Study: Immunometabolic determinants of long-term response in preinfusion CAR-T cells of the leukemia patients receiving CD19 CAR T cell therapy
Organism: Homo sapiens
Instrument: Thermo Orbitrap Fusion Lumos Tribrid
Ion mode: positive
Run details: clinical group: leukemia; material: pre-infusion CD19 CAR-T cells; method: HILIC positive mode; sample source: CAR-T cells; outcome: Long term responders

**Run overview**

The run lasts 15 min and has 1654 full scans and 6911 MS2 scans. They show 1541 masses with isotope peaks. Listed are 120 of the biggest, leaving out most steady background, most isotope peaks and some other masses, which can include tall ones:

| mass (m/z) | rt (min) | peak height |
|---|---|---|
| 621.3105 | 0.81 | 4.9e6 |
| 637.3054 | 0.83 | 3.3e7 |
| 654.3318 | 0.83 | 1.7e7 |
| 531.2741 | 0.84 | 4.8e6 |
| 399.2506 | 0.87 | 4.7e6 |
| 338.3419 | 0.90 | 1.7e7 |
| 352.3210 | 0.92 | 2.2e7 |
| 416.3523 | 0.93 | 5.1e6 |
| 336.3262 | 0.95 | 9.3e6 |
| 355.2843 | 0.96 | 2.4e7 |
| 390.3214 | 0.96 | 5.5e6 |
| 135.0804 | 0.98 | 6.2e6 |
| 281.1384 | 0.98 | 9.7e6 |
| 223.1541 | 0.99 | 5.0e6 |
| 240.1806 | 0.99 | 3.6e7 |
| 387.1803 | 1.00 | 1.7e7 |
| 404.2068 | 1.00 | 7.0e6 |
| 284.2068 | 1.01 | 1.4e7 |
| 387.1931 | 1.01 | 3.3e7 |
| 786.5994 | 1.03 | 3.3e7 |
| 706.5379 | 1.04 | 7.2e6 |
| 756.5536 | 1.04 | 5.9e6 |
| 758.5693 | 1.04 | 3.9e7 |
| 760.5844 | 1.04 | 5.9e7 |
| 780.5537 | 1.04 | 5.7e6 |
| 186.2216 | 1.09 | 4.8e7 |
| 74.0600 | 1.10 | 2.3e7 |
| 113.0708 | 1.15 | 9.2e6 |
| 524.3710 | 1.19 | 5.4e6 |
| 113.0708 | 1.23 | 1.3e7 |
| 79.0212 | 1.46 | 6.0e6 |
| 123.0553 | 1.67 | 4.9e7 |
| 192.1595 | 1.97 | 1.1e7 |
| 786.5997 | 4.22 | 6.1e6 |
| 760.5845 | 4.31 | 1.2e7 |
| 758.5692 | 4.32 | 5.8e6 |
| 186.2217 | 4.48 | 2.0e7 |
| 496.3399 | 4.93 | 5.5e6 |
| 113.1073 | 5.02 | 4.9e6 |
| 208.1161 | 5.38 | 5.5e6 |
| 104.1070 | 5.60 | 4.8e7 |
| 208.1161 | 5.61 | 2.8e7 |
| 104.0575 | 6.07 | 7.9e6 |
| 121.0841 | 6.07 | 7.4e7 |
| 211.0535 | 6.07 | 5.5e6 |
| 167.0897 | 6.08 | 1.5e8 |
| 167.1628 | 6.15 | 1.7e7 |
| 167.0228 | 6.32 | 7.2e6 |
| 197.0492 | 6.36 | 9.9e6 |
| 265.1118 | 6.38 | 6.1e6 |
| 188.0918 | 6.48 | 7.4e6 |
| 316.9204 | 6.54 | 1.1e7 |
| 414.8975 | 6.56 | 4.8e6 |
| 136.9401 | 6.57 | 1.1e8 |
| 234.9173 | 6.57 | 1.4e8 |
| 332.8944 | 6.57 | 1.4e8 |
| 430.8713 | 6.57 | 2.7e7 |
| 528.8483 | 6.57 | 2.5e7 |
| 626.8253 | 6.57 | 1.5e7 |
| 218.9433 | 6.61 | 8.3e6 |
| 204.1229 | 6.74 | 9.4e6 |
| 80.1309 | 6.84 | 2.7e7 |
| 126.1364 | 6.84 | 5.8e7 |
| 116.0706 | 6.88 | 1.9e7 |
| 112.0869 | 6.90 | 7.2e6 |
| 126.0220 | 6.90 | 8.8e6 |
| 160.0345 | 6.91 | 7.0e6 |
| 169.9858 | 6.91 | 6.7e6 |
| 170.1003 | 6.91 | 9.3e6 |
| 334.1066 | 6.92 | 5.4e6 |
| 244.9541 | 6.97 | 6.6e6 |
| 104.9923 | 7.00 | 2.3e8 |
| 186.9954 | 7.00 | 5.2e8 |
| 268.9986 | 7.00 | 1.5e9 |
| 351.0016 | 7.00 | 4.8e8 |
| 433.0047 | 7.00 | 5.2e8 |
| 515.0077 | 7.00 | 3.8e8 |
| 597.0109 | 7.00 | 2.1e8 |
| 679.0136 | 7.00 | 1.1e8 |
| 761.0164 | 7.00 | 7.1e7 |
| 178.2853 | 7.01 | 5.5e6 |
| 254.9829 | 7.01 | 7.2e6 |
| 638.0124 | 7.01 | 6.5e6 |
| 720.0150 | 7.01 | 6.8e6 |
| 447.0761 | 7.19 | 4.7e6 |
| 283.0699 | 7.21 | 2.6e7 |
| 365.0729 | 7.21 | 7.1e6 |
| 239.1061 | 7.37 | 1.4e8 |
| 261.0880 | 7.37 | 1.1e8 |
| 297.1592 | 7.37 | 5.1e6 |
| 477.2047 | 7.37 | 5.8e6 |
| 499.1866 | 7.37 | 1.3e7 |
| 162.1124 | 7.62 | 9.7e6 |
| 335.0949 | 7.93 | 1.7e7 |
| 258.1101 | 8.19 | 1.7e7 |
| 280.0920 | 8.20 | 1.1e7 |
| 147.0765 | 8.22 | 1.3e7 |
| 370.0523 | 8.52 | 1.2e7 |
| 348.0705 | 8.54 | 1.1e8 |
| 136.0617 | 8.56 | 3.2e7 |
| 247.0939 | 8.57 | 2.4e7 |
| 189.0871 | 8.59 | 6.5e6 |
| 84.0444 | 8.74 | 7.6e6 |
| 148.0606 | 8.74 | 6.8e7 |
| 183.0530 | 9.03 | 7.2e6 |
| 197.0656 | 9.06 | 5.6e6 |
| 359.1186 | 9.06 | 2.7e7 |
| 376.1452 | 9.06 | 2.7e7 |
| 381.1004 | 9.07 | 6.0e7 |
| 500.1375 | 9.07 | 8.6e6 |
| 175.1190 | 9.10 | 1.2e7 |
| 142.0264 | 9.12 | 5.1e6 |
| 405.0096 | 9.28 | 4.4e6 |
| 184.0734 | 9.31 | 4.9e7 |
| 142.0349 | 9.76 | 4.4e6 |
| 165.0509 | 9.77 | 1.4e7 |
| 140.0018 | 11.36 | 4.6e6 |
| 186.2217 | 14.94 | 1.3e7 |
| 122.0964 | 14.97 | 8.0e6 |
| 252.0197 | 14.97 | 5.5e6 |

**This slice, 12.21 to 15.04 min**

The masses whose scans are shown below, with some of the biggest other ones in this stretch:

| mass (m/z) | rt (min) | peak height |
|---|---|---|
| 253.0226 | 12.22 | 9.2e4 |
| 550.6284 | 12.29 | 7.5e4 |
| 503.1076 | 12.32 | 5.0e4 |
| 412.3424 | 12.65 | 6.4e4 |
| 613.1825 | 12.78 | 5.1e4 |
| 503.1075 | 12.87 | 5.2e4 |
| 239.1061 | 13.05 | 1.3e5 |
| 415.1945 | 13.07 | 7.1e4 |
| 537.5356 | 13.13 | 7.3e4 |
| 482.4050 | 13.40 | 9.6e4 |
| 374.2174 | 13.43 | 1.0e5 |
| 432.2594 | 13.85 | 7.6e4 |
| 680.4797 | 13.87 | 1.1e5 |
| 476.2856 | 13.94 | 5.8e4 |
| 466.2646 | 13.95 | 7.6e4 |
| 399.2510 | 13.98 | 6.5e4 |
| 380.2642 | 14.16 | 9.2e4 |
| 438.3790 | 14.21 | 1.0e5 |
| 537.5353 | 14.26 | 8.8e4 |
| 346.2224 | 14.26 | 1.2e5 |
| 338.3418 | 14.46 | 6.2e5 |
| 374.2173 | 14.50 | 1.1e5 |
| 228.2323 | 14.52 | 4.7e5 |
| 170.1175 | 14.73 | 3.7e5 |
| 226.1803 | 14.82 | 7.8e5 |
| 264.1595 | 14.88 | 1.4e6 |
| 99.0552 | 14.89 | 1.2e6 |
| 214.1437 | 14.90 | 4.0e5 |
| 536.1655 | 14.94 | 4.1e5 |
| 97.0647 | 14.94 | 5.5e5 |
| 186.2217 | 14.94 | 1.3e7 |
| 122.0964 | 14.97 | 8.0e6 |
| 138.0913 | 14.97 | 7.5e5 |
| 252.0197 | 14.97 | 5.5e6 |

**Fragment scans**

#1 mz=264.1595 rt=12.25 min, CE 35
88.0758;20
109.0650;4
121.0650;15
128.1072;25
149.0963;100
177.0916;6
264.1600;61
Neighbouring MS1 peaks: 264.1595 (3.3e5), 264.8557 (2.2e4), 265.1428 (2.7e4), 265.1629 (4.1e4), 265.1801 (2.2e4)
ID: Composition C15H22NO3+; not identified further. (p = 1.00). Likely class: Organooxygen compounds.
Fragment ions: 88.0758: C4H10NO+; 109.0650: C7H9O+; 121.0650: C8H9O+; 128.1072: C7H14NO+; 149.0963: C10H13O+; 177.0916: C11H13O2+; 264.1600: C15H22NO3+ (precursor)

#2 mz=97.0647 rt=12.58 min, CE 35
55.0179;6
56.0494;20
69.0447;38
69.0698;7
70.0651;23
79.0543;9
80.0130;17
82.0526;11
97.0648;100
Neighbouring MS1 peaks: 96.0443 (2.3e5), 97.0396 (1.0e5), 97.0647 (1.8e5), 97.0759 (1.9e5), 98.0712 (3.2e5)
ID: Low-mass fragments fit 79.0543 C6H7+, 69.0698 C5H9+, 69.0447 C3H5N2+, 56.0494 C3H6N+, 55.0179 C3H3O+. No confident formula. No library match. The spectrum may be mixed.

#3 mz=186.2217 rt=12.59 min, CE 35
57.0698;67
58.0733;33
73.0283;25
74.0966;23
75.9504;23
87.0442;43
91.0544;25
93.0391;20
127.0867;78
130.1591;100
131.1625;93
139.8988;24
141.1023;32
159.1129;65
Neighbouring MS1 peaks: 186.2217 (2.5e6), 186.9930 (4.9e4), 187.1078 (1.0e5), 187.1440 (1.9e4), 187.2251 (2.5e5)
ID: Composition C12H28N+; not identified further. Much of the strong signal is not assigned to this ion.

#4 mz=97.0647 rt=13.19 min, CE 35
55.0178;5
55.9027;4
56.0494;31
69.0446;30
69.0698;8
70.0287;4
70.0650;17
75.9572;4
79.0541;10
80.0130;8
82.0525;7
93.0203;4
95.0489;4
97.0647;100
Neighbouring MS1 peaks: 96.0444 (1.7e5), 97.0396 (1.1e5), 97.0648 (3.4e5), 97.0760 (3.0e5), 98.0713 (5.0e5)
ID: Neutral losses: H2O to 79.0541. Low-mass fragments fit 95.0489 C6H7O+, 79.0541 C6H7+, 69.0698 C5H9+, 69.0446 C3H5N2+, 56.0494 C3H6N+, 55.0178 C3H3O+. No confident formula. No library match. The spectrum may be mixed.

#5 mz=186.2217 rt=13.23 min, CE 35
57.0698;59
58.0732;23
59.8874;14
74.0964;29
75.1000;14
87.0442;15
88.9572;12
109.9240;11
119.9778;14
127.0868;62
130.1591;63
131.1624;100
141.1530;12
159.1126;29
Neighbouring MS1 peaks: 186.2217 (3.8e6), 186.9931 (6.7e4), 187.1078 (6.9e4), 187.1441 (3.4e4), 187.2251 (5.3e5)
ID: Composition C12H28N+; not identified further. Much of the strong signal is not assigned to this ion.

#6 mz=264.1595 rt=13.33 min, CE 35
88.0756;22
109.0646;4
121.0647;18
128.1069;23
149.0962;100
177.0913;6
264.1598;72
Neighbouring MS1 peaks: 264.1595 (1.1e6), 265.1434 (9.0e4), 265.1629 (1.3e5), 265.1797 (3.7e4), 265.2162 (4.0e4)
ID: Tentatively 1-(4-methoxyphenyl)-2-methyl-2-morpholin-4-ylpropan-1-one, COc1ccc(C(=O)C(C)(C)N2CCOCC2)cc1 or a related isomer (C15H21NO3, [M+H]+). (p = 0.52). Likely class: Organooxygen compounds.
Fragment ions: 88.0756: C4H10NO+; 109.0646: C7H9O+; 121.0647: C8H9O+; 128.1069: C7H14NO+; 149.0962: C10H13O+; 177.0913: C11H13O2+; 264.1598: C15H22NO3+ (precursor)
Chance of each structure for C15H21NO3 [M+H]+: 1-(4-methoxyphenyl)-2-methyl-2-morpholin-4-ylpropan-1-one, COc1ccc(C(=O)C(C)(C)N2CCOCC2)cc1 (0.31); 1-(3-methoxyphenyl)-2-methyl-2-morpholin-4-ylpropan-1-one, COc1cccc(C(=O)C(C)(C)N2CCOCC2)c1 (0.26); something else (0.43)

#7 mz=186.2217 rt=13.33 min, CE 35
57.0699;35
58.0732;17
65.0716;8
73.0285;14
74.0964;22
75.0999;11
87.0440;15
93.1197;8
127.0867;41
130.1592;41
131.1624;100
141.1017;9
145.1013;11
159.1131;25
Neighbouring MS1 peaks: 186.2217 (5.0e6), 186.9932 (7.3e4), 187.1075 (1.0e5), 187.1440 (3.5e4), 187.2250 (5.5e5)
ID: Composition C12H28N+; not identified further. Much of the strong signal is not assigned to this ion.

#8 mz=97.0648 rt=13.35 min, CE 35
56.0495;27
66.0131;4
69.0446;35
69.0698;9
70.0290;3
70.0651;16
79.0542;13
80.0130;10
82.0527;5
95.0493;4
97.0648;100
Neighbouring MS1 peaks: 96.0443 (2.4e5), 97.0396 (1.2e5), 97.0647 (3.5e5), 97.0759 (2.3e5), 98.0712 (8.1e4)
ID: Neutral losses: H2O to 79.0542. Low-mass fragments fit 95.0493 C6H7O+, 79.0542 C6H7+, 69.0698 C5H9+, 69.0446 C3H5N2+, 56.0495 C3H6N+. No confident formula. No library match. The spectrum may be mixed.

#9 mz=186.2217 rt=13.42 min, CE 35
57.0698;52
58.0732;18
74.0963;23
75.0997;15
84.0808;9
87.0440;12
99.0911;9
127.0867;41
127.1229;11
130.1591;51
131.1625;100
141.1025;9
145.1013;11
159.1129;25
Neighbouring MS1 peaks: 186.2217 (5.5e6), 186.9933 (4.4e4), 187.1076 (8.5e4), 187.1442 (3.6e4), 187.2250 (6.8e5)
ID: Composition C12H28N+; not identified further. Much of the strong signal is not assigned to this ion.

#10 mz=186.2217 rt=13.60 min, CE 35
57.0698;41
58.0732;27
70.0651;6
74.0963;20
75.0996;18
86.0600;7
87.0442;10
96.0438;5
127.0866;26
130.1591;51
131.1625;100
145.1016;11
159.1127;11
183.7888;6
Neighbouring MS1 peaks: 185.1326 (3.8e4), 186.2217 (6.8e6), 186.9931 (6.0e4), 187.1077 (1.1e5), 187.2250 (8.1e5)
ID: Composition C12H28N+; not identified further. Much of the strong signal is not assigned to this ion.

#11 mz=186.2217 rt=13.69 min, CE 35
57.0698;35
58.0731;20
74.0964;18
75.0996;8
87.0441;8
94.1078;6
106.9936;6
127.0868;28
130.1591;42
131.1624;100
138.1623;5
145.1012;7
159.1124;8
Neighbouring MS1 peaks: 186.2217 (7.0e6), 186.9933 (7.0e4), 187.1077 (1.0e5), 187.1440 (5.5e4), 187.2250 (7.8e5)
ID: Composition C12H28N+; not identified further. Much of the strong signal is not assigned to this ion.

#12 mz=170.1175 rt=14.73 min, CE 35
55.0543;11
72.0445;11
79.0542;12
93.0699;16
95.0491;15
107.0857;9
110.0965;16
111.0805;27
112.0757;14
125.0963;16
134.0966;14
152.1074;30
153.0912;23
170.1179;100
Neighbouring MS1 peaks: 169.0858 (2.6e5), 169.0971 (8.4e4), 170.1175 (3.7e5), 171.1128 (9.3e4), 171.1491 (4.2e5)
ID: Likely formula C9H15NO2 ([M+H]+, ion C9H16NO2+). (p = 0.70).
Fragment ions: 55.0543: C4H7+; 72.0445: C3H6NO+; 79.0542: C6H7+; 93.0699: C7H9+; 95.0491: C6H7O+; 107.0857: C8H11+; 110.0965: C7H12N+; 111.0805: C7H11O+; 112.0757: C6H10NO+; 125.0963: C8H13O+; 134.0966: C9H12N+; 152.1074: C9H14NO+; 153.0912: C9H13O2+; 170.1179: C9H16NO2+ (precursor)

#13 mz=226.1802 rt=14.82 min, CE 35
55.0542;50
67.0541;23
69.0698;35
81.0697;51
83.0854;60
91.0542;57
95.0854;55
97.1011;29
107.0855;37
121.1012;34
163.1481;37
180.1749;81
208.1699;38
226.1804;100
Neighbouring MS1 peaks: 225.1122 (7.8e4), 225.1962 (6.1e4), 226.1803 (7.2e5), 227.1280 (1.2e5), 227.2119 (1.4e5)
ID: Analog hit: FA 13:1;O2 | [M+H-H2O]+ | delta -0.9840 | +HN -O. Ion formula C13H24NO2+. The formula is firmer than the structure.
Fragment ions: 55.0542: C4H7+; 67.0541: C5H7+; 69.0698: C5H9+; 81.0697: C6H9+; 83.0854: C6H11+; 95.0854: C7H11+; 97.1011: C7H13+; 107.0855: C8H11+; 121.1012: C9H13+; 163.1481: C12H19+; 180.1749: C12H22N+; 226.1804: C13H24NO2+ (precursor)

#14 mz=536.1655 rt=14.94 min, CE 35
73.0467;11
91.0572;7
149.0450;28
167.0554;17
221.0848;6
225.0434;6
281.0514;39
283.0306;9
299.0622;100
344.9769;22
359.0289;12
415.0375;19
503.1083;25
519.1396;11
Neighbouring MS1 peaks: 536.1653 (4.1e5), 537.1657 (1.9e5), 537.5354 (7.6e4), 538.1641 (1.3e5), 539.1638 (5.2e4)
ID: Neutral losses: NH3 to 519.1396. Low-mass fragments fit 149.0450 C5H9O5+. No confident formula. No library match.

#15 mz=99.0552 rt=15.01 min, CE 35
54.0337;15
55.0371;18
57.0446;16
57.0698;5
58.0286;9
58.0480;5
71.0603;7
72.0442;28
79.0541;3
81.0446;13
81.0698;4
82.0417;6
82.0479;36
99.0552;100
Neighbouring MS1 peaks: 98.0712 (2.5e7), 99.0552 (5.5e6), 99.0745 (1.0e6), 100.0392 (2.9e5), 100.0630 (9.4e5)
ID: Likely formula C4H6N2O ([M+H]+, ion C4H7N2O+). This scan alone may not settle the call. (p = 0.89).
Fragment ions: 54.0337: C3H4N+; 57.0446: C2H5N2+; 58.0286: C2H4NO+; 71.0603: C3H7N2+; 72.0442: C3H6NO+; 81.0446: C4H5N2+; 99.0552: C4H7N2O+ (precursor)

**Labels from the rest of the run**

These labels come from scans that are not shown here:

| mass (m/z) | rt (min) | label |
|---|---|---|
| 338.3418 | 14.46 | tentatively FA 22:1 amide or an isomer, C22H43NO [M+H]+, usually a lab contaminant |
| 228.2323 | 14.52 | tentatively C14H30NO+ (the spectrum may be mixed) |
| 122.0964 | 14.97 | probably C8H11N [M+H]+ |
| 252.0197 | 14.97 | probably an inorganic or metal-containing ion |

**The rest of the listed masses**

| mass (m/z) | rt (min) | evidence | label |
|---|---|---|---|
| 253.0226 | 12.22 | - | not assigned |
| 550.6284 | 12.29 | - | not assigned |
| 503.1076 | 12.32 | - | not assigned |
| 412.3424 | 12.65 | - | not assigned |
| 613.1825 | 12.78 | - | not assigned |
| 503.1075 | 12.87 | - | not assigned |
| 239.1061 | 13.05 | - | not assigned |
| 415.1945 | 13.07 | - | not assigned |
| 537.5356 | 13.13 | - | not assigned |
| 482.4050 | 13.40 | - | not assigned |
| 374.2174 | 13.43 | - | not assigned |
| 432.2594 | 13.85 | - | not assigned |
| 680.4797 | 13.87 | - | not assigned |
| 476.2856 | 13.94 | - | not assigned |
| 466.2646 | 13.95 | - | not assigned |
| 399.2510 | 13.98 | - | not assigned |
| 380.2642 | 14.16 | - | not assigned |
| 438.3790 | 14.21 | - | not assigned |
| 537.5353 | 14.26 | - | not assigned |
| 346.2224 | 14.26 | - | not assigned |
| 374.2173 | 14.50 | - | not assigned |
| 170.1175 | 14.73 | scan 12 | probably C9H15NO2 [M+H]+ |
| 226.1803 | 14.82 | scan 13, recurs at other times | C13H24NO2+ (perhaps background, or a peak's tail) |
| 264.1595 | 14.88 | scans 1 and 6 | tentatively 1-(4-methoxyphenyl)-2-methyl-2-morpholin-4-ylpropan-1-one or an isomer, C15H21NO3 [M+H]+, usually a lab contaminant |
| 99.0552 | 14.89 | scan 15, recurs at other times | probably C4H6N2O [M+H]+ (perhaps background, or a peak's tail) |
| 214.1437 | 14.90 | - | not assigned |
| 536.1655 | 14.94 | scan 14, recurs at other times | not assigned (perhaps background, or a peak's tail) |
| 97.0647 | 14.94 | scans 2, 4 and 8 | not assigned |
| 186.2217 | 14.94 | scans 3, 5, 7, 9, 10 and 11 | probably C12H28N+ (the spectrum may be mixed) |
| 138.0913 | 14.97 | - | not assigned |